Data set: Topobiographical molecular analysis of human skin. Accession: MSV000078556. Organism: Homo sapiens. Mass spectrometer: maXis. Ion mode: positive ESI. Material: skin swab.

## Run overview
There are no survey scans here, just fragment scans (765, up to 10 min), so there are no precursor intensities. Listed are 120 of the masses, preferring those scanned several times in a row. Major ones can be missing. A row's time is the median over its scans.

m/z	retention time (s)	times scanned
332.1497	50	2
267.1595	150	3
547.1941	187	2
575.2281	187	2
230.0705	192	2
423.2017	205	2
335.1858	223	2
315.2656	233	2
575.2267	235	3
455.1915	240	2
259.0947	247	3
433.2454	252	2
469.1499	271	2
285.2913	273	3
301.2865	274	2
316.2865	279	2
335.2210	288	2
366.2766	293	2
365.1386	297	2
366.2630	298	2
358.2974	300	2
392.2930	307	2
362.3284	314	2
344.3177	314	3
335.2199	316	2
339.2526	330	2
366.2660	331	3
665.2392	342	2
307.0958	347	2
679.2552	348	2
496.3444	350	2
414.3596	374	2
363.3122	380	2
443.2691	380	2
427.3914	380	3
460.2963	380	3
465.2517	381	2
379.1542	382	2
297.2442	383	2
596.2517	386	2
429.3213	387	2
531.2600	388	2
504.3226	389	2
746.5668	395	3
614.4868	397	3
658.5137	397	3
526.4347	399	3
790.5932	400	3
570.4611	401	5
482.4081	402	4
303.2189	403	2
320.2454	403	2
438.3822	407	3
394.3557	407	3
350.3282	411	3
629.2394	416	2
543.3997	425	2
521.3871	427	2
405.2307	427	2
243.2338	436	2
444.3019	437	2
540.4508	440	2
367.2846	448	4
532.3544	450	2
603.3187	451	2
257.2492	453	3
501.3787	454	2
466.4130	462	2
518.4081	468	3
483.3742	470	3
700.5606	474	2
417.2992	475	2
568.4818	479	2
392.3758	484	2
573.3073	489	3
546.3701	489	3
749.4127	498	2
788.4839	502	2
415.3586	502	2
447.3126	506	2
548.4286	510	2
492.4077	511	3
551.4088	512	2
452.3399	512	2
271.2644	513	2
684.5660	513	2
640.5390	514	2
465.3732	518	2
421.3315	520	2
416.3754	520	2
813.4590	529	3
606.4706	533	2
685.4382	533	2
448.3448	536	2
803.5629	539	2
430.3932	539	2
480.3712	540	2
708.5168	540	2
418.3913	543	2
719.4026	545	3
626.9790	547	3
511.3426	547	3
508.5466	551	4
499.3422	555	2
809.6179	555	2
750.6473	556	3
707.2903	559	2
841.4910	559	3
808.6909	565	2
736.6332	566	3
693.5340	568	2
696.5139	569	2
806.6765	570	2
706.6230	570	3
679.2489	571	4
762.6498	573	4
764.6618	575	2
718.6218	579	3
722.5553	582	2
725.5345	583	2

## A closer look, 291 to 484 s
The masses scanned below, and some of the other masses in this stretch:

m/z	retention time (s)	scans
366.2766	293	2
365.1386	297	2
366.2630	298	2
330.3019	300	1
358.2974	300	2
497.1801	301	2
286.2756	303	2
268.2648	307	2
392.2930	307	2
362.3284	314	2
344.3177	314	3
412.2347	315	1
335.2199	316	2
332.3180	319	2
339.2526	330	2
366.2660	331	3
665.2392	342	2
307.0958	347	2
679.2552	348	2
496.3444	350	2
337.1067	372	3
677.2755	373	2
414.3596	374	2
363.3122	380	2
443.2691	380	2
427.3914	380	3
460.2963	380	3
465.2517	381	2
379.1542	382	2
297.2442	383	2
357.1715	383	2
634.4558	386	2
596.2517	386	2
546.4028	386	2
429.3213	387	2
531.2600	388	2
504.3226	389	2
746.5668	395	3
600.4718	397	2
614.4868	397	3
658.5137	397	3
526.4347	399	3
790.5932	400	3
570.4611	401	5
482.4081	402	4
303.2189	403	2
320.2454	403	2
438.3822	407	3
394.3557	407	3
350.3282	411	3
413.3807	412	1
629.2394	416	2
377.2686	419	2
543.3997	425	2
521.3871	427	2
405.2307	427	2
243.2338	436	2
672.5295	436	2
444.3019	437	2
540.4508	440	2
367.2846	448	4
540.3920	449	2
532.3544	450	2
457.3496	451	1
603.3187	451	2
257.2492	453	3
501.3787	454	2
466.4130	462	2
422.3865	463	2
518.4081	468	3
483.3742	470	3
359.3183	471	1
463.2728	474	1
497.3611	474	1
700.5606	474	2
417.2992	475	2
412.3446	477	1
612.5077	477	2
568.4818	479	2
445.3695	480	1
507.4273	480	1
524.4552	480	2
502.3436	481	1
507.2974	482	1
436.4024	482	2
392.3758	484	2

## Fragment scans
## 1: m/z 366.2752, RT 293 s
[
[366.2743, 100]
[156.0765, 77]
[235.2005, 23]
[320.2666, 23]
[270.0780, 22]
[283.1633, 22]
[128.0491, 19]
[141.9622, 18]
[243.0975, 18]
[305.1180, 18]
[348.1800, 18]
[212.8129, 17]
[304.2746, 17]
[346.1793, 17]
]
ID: Tentatively C14:0 N-Acyl Histidine, CCCCCCCCCCCCCC(=O)NC(Cc1cnc[nH]1)C(=O)O or a related isomer (C20H35N3O3, [M+H]+).

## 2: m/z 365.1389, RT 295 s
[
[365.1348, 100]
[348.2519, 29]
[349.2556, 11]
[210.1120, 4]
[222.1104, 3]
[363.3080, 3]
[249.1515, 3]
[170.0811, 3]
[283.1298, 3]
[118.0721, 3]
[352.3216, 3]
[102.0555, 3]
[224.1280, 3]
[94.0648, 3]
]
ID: The ion is C20H22NaO5+. This ion alone may not settle the call.

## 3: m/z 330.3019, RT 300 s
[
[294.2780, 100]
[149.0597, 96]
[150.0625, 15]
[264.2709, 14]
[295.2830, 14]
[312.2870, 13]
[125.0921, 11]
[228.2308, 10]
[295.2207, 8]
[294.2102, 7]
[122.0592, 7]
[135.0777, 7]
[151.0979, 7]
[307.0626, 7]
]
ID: Tentative composition C19H40NO3+.

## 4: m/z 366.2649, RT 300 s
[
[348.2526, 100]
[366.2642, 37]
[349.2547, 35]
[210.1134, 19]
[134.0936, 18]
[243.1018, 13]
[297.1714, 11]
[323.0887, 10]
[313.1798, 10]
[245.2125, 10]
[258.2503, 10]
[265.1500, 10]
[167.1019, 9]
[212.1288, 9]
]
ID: Tentative composition C21H36NO4+. (p = 0.63).
Peaks: 210.1134 C11H16NO3+ | 212.1288 C11H18NO3+ | 348.2526 C21H34NO3+ (loss of H2O) | 366.2642 C21H36NO4+ (precursor)

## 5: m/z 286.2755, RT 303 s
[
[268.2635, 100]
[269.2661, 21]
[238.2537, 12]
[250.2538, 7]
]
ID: Tentatively 1-aminoheptadec-3-ene-1,2-diol, CCCCCCCCCCCCCC=CC(O)C(N)O or a related isomer (C17H35NO2, [M+H]+). (p = 0.52).
Peaks: 238.2537 C16H32N+ (loss of CH4O2) | 250.2538 C17H32N+ (loss of 2 H2O) | 268.2635 C17H34NO+ (loss of H2O)

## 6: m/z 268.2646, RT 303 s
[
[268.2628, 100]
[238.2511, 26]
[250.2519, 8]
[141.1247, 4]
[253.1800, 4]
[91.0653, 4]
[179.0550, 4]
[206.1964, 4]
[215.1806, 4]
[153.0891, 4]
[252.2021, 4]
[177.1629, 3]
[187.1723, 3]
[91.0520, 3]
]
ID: Tentative composition C17H34NO+.

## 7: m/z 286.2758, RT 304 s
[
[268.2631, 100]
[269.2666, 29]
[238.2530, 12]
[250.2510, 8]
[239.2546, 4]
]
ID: Tentative composition C17H36NO2+. A better scan would help confirm this. (p = 0.89).
Peaks: 238.2530 C16H32N+ (loss of CH4O2) | 250.2510 C17H32N+ (loss of 2 H2O) | 268.2631 C17H34NO+ (loss of H2O)

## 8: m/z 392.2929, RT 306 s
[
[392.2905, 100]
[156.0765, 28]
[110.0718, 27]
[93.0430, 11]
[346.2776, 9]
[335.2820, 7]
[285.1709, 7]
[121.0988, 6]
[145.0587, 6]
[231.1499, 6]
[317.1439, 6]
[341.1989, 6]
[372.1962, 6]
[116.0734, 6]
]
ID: Tentative composition C22H38N3O3+. (p = 0.58). Class: Carboxylic acids and derivatives.
Peaks: 93.0430 C5H5N2+ | 121.0988 C9H13+ | 145.0587 C5H9N2O3+ | 156.0765 C6H10N3O2+ | 231.1499 C14H19N2O+ | 392.2905 C22H38N3O3+ (precursor)

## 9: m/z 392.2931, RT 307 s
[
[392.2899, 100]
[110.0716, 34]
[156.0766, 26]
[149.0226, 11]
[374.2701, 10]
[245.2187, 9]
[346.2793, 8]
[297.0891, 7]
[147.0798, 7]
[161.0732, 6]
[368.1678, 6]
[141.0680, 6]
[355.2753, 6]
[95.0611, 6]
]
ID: Ion C22H38N3O3+, likely [M+H]+ of C22H37N3O3; structure open. A better scan would help confirm this. (p = 0.71).
Peaks: 95.0611 C5H7N2+ | 110.0716 C5H8N3+ | 141.0680 C11H9+ | 147.0798 C10H11O+ | 149.0226 C8H5O3+ | 156.0766 C6H10N3O2+ | 245.2187 C13H29N2O2+ | 346.2793 C21H36N3O+ (loss of CH2O2) | 392.2899 C22H38N3O3+ (precursor)

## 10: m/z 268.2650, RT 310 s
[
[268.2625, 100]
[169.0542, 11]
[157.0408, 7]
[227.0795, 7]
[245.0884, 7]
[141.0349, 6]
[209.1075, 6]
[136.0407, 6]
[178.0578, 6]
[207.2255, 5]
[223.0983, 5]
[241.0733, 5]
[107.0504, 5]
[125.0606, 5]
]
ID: Tentative composition C17H34NO+. A better scan would help confirm this.

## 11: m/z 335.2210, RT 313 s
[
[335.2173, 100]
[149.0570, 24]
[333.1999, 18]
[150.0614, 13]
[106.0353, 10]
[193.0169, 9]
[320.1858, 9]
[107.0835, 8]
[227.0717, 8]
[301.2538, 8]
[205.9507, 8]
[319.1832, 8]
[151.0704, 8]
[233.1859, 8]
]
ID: Tentative composition C20H31O4+. A better scan would help confirm this.

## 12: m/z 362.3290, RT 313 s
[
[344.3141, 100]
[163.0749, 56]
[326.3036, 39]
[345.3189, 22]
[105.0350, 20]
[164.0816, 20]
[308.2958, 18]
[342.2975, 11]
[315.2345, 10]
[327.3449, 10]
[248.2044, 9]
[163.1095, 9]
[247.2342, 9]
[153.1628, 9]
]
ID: Tentative composition C20H44NO4+. This ion alone may not settle the call. (p = 0.61).
Peaks: 153.1628 C11H21+ | 163.1095 C11H15O+ | 308.2958 C20H38NO+ (loss of 3 H2O) | 326.3036 C20H40NO2+ (loss of 2 H2O) | 344.3141 C20H42NO3+ (loss of H2O)

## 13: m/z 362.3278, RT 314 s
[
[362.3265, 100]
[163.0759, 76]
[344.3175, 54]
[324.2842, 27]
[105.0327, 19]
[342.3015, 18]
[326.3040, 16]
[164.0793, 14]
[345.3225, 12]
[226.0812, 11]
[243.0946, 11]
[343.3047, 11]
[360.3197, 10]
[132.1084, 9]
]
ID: Tentative composition C20H44NO4+. A better scan would help confirm this.

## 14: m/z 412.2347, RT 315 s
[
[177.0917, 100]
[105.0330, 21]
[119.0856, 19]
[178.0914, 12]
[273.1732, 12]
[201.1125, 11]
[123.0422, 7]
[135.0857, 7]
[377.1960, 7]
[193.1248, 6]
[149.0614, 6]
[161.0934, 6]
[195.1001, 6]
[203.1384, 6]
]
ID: Tentative composition C21H34NO7+. A better scan would help confirm this. (p = 0.76).
Peaks: 105.0330 C7H5O+ | 119.0856 C9H11+ | 123.0422 C7H7O2+ | 161.0934 C11H13O+ | 177.0917 C11H13O2+ | 195.1001 C11H15O3+ | 201.1125 C10H17O4+ | 377.1960 C21H29O6+ (loss of H2O + NH3)

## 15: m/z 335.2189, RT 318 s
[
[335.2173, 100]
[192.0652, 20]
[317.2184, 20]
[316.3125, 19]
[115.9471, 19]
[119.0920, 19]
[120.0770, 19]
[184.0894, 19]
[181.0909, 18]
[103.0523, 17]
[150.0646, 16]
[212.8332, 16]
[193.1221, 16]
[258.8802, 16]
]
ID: Tentative composition C20H31O4+. A better scan would help confirm this. Some main peaks are unassigned, so the spectrum may be mixed.

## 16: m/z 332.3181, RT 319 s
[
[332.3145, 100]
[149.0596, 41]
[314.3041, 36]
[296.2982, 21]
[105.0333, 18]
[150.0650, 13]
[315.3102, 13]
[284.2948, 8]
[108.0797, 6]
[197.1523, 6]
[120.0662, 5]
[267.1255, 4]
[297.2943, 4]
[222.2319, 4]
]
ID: Tentative composition C19H42NO3+. A better scan would help confirm this.

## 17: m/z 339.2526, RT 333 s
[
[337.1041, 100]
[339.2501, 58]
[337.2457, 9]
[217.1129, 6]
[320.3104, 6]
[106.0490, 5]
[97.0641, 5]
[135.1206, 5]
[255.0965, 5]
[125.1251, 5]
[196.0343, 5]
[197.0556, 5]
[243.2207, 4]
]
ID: Tentative composition C18H36NaO4+. A better scan would help confirm this. Some main peaks are unassigned, so the spectrum may be mixed.

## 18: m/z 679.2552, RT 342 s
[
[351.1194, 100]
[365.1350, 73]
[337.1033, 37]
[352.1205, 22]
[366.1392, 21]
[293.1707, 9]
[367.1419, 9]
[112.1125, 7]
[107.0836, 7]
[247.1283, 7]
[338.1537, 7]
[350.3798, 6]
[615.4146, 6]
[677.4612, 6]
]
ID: Tentative composition C38H40NaO10+. This ion alone may not settle the call. (p = 0.73).
Peaks: 247.1283 C13H20NaO3+

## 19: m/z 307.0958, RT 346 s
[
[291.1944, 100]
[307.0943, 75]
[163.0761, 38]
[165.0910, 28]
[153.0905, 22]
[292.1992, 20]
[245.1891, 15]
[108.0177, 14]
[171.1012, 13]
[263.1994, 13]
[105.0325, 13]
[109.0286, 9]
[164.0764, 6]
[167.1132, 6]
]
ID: Tentative composition C17H16NaO4+. This ion alone may not settle the call.

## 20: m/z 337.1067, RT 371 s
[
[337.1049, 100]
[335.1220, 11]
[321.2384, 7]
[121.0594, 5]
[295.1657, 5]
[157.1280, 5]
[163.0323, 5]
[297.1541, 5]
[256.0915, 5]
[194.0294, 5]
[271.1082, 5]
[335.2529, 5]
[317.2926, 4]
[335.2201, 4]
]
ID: Tentative composition C18H18NaO5+. This ion alone may not settle the call.

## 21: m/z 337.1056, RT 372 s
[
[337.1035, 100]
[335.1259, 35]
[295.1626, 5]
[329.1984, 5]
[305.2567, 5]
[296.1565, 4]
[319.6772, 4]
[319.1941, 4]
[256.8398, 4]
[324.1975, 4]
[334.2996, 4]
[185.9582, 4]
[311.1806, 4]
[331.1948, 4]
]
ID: Tentative composition C18H18NaO5+. This ion alone may not settle the call.

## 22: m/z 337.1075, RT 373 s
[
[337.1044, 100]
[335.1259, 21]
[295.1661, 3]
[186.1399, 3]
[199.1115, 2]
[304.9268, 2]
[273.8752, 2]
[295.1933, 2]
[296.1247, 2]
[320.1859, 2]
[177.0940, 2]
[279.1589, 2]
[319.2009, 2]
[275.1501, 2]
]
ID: The ion is C18H18NaO5+. This ion alone may not settle the call.

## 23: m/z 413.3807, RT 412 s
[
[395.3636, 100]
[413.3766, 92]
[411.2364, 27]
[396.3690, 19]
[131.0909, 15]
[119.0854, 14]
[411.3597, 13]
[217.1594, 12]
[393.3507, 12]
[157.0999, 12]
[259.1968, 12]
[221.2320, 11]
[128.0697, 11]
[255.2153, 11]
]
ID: The ion is C29H49O+. A better scan would help confirm this.

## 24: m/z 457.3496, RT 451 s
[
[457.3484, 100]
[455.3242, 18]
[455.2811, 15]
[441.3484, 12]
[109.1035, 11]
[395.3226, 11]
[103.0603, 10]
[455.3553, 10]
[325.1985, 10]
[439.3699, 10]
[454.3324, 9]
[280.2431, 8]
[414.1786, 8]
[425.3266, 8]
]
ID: Tentative composition C24H50NaO6+. This ion alone may not settle the call.

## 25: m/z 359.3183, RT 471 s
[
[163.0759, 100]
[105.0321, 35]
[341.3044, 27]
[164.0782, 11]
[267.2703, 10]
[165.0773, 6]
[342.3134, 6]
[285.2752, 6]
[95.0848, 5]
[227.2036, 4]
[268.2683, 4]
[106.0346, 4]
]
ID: The ion is C21H43O4+.

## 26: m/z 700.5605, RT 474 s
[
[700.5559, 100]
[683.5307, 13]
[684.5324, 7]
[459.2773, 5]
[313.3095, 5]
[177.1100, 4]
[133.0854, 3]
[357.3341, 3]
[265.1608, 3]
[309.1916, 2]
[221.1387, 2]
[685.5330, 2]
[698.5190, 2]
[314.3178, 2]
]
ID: Ion C36H78NO11+, likely [M+NH4]+ of C36H74O11; structure open. A better scan would help confirm this. (p = 0.71).
Chance of each structure for C36H74O11 [M+NH4]+: 0.30 CCCCCCCCCCCCCCCCOCCOCCOCCOCCOCCOCCOCCOCCOCCOCCO | 0.70 other
Peaks: 133.0854 C6H13O3+ | 177.1100 C8H17O4+ | 221.1387 C10H21O5+ | 265.1608 C12H25O6+ | 313.3095 C20H41O2+ | 357.3341 C22H45O3+ | 459.2773 C20H43O11+ | 683.5307 C36H75O11+ (loss of NH3) | 700.5559 C36H78NO11+ (precursor)

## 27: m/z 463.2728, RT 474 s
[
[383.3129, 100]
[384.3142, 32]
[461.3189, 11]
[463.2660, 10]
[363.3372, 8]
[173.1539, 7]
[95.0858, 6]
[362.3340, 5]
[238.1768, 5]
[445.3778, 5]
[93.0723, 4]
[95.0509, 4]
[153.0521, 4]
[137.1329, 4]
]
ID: Tentatively 2-[2-(2-pentadecoxyethoxy)ethoxy]ethyl hydrogen sulfate, CCCCCCCCCCCCCCCOCCOCCOCCOS(=O)(=O)O or a related isomer (C21H44O7S, [M+Na]+). A better scan would help confirm this. (p = 0.58).
Peaks: 95.0858 C7H11+ | 137.1329 C10H17+ | 173.1539 C10H21O2+ | 383.3129 C21H44NaO4+ (loss of SO3) | 463.2660 C21H44NaO7S+ (precursor)

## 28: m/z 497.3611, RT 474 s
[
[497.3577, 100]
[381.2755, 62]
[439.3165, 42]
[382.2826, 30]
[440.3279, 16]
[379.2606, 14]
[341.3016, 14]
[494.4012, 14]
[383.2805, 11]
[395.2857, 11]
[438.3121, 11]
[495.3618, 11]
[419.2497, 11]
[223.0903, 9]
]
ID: Tentative composition C30H50NaO4+. This ion alone may not settle the call. (p = 0.69).
Peaks: 223.0903 C10H16NaO4+ | 341.3016 C21H41O3+ | 379.2606 C24H36NaO2+ | 381.2755 C24H38NaO2+ | 395.2857 C25H40NaO2+ | 497.3577 C30H50NaO4+ (precursor)

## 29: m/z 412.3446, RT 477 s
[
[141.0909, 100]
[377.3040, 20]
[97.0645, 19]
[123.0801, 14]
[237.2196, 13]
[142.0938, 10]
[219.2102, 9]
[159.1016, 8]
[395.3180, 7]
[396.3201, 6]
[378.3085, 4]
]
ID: Tentative composition C24H46NO4+. A better scan would help confirm this. (p = 0.72).
Peaks: 97.0645 C6H9O+ | 123.0801 C8H11O+ | 141.0909 C8H13O2+ | 159.1016 C8H15O3+ | 219.2102 C16H27+ | 237.2196 C16H29O+ | 377.3040 C24H41O3+ (loss of H2O + NH3) | 395.3180 C24H43O4+ (loss of NH3)

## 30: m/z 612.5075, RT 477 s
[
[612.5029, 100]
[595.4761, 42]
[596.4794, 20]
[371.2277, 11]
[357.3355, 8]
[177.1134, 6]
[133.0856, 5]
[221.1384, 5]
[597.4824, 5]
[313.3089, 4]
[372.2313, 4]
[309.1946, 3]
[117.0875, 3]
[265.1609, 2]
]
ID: Tentatively CCCCCCCCCCCCCCCCOCCOCCOCCOCCOCCOCCOCCOCCO or a related isomer (C32H66O9, [M+NH4]+). (p = 0.55). Class: Organooxygen compounds.
Peaks: 265.1609 C12H25O6+ | 313.3089 C20H41O2+ | 371.2277 C16H35O9+ | 595.4761 C32H67O9+ (loss of NH3) | 612.5029 C32H70NO9+ (precursor)

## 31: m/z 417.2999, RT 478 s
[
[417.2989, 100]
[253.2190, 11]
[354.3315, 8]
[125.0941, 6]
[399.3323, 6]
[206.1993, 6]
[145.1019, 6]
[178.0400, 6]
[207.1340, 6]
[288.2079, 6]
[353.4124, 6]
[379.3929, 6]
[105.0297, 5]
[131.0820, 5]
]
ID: Tentative composition C24H42NaO4+. This ion alone may not settle the call.

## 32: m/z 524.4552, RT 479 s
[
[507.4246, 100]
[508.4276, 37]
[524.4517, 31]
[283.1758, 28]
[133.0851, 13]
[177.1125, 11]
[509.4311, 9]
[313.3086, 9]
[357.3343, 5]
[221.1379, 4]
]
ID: Tentatively CCCCCCCCCCCCCCCCOCCOCCOCCOCCOCCOCCO or a related isomer (C28H58O7, [M+NH4]+). (p = 0.52). Class: Organooxygen compounds.
Peaks: 507.4246 C28H59O7+ (loss of NH3) | 524.4517 C28H62NO7+ (precursor)

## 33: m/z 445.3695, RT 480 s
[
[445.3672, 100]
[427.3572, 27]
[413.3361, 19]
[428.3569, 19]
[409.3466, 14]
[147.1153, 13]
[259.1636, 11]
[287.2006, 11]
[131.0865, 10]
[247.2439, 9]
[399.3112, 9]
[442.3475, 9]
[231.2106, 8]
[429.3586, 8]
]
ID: Tentative composition C29H49O3+.

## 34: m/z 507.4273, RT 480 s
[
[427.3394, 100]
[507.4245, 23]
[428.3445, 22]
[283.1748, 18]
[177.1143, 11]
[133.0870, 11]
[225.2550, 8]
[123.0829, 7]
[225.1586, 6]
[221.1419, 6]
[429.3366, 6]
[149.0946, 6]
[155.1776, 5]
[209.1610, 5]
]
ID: Comes out with scan 32, and the two masses fit one molecule, C28H58O7, as [M+NH4]+ there and [M+H]+ here. That would make the ion C28H59O7+.
Peaks: 149.0946 C10H13O+ | 155.1776 C11H23+ | 225.2550 C16H33+ | 283.1748 C12H27O7+ | 427.3394 C25H47O5+ | 507.4245 C28H59O7+ (precursor)

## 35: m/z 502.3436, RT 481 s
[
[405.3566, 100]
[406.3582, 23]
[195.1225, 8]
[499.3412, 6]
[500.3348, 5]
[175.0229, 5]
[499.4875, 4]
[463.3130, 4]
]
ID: Tentatively CCCCCCCCCCCCCCCOCCOCCOCCOCCOS(=O)(=O)O or a related isomer (C23H48O8S, [M+NH4]+). A better scan would help confirm this. (p = 0.59).
Peaks: 175.0229 C6H7O6+ | 195.1225 C8H19O5+ | 405.3566 C23H49O5+ (loss of H3NO3S)

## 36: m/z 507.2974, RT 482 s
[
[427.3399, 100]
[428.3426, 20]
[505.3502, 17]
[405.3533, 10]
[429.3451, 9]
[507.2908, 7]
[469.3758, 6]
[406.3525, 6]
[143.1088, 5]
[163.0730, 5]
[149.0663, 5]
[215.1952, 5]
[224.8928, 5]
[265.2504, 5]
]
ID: Comes out with scan 35, and the two masses fit one molecule, C23H48O8S, as [M+NH4]+ there and [M+Na]+ here. The ion is then C23H48NaO8S+.
Chance of each structure for C23H48O8S [M+Na]+: 0.48 CCCCCCCCCCCCCCCOCCOCCOCCOCCOS(=O)(=O)O | 0.52 other
Peaks: 427.3399 C23H48NaO5+ (loss of SO3) | 507.2908 C23H48NaO8S+ (precursor)

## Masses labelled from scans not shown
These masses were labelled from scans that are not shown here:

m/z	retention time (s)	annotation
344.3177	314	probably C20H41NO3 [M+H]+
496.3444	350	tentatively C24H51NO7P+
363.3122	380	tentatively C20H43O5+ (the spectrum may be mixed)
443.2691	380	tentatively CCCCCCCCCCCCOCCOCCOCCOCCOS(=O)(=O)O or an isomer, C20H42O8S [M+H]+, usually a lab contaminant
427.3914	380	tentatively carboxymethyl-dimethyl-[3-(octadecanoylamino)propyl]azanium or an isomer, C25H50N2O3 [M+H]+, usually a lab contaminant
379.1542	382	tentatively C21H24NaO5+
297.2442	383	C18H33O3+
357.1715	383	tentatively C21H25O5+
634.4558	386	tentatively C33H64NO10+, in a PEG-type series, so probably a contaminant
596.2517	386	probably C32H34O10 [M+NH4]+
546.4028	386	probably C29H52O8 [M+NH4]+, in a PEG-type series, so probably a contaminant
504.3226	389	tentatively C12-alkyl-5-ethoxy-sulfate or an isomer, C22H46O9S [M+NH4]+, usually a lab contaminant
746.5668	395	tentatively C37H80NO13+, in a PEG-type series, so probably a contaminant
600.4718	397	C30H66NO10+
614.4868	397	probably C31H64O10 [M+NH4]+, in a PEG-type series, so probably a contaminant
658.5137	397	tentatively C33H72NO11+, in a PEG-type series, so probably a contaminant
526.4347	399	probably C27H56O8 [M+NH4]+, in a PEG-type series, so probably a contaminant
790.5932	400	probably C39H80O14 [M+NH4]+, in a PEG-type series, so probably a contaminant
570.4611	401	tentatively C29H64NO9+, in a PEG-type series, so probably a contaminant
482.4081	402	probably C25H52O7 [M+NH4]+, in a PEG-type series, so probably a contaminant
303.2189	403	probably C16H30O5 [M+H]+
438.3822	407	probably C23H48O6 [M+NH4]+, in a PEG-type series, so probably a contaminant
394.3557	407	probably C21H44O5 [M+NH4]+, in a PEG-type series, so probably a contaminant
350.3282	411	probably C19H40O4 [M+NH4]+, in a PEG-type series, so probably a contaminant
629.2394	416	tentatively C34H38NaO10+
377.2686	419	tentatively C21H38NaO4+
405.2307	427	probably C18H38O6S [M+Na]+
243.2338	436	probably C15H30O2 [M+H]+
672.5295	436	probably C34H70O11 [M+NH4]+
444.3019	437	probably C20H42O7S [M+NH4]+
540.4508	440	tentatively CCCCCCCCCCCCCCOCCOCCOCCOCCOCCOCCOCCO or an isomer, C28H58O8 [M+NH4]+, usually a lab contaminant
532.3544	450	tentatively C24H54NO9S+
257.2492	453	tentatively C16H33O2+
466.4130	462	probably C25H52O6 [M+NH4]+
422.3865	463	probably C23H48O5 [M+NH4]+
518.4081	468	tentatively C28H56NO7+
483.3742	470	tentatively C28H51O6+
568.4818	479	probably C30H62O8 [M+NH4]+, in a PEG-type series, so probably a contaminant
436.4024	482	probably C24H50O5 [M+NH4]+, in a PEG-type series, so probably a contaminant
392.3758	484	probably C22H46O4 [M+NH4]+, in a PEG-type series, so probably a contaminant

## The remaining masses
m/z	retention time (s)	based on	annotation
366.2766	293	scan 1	tentatively C14:0 N-Acyl Histidine or an isomer, C20H35N3O3 [M+H]+
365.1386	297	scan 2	probably C20H22NaO5+
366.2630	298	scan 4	tentatively C21H36NO4+
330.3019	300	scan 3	tentatively C19H40NO3+
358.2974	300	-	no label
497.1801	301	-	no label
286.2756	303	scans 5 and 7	tentatively 1-aminoheptadec-3-ene-1,2-diol or an isomer, C17H35NO2 [M+H]+
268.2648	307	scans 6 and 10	tentatively C17H34NO+
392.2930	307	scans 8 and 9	probably C22H37N3O3 [M+H]+
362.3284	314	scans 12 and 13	tentatively C20H44NO4+
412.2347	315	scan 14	tentatively C21H34NO7+
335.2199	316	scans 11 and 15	tentatively C20H31O4+
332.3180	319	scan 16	tentatively C19H42NO3+
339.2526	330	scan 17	tentatively C18H36NaO4+ (the spectrum may be mixed)
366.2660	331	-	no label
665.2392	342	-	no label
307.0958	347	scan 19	tentatively C17H16NaO4+
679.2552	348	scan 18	tentatively C38H40NaO10+
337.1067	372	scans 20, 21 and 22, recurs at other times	tentatively C18H18NaO5+ (perhaps background, or a peak's tail)
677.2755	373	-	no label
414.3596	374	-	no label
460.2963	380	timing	probably [M+NH4]+ of the molecule that gives 443.2691 (tentatively CCCCCCCCCCCCOCCOCCOCCOCCOS(=O)(=O)O or an isomer), usually a lab contaminant
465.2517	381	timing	probably [M+Na]+ of the molecule that gives 443.2691 (tentatively CCCCCCCCCCCCOCCOCCOCCOCCOS(=O)(=O)O or an isomer), usually a lab contaminant
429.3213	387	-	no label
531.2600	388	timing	probably [M+2Na-H]+ of the molecule that gives 504.3226 (tentatively C12-alkyl-5-ethoxy-sulfate or an isomer), usually a lab contaminant
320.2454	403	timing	probably [M+NH4]+ of the molecule that gives 303.2189 (C16H30O5)
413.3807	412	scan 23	probably C29H49O+
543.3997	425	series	likely an ethoxylated polymer, one of a series 44.026 Da apart in neutral mass
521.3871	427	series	likely an ethoxylated polymer, one of a series 44.026 Da apart in neutral mass
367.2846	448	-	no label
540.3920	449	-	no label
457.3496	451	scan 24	tentatively C24H50NaO6+
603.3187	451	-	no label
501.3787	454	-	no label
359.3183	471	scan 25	probably C21H43O4+
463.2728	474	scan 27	tentatively 2-[2-(2-pentadecoxyethoxy)ethoxy]ethyl hydrogen sulfate or an isomer, C21H44O7S [M+Na]+, usually a lab contaminant
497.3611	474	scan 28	tentatively C30H50NaO4+
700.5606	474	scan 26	probably C36H74O11 [M+NH4]+
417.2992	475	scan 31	tentatively C24H42NaO4+
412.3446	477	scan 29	tentatively C24H46NO4+
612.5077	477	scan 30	tentatively CCCCCCCCCCCCCCCCOCCOCCOCCOCCOCCOCCOCCOCCO or an isomer, C32H66O9 [M+NH4]+, usually a lab contaminant
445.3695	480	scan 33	tentatively C29H49O3+
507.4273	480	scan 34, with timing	probably [M+H]+ of the molecule that gives 524.4552 (tentatively CCCCCCCCCCCCCCCCOCCOCCOCCOCCOCCOCCO or an isomer), usually a lab contaminant
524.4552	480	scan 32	tentatively CCCCCCCCCCCCCCCCOCCOCCOCCOCCOCCOCCO or an isomer, C28H58O7 [M+NH4]+, usually a lab contaminant
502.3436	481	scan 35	tentatively CCCCCCCCCCCCCCCOCCOCCOCCOCCOS(=O)(=O)O or an isomer, C23H48O8S [M+NH4]+, usually a lab contaminant
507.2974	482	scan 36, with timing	probably [M+Na]+ of the molecule that gives 502.3436 (tentatively CCCCCCCCCCCCCCCOCCOCCOCCOCCOS(=O)(=O)O or an isomer), usually a lab contaminant

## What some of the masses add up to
- At 380 s, 3 masses probably come from one molecule, tentatively CCCCCCCCCCCCOCCOCCOCCOCCOS(=O)(=O)O or an isomer (C20H42O8S), usually a lab contaminant: 443.2691 [M+H]+, 465.2517 [M+Na]+ and 460.2963 [M+NH4]+.
- At 389 s, 2 masses probably come from one molecule, tentatively C12-alkyl-5-ethoxy-sulfate or an isomer (C22H46O9S), usually a lab contaminant: 504.3226 [M+NH4]+ and 531.2600 [M+2Na-H]+.
- At 403 s, 2 masses probably come from one molecule, C16H30O5: 303.2189 [M+H]+ and 320.2454 [M+NH4]+.
- At 480 s, 2 masses probably come from one molecule, tentatively CCCCCCCCCCCCCCCCOCCOCCOCCOCCOCCOCCO or an isomer (C28H58O7), usually a lab contaminant: 524.4552 [M+NH4]+ and 507.4273 [M+H]+.
- At 481 s, 2 masses probably come from one molecule, tentatively CCCCCCCCCCCCCCCOCCOCCOCCOCCOS(=O)(=O)O or an isomer (C23H48O8S), usually a lab contaminant: 502.3436 [M+NH4]+ and 507.2974 [M+Na]+.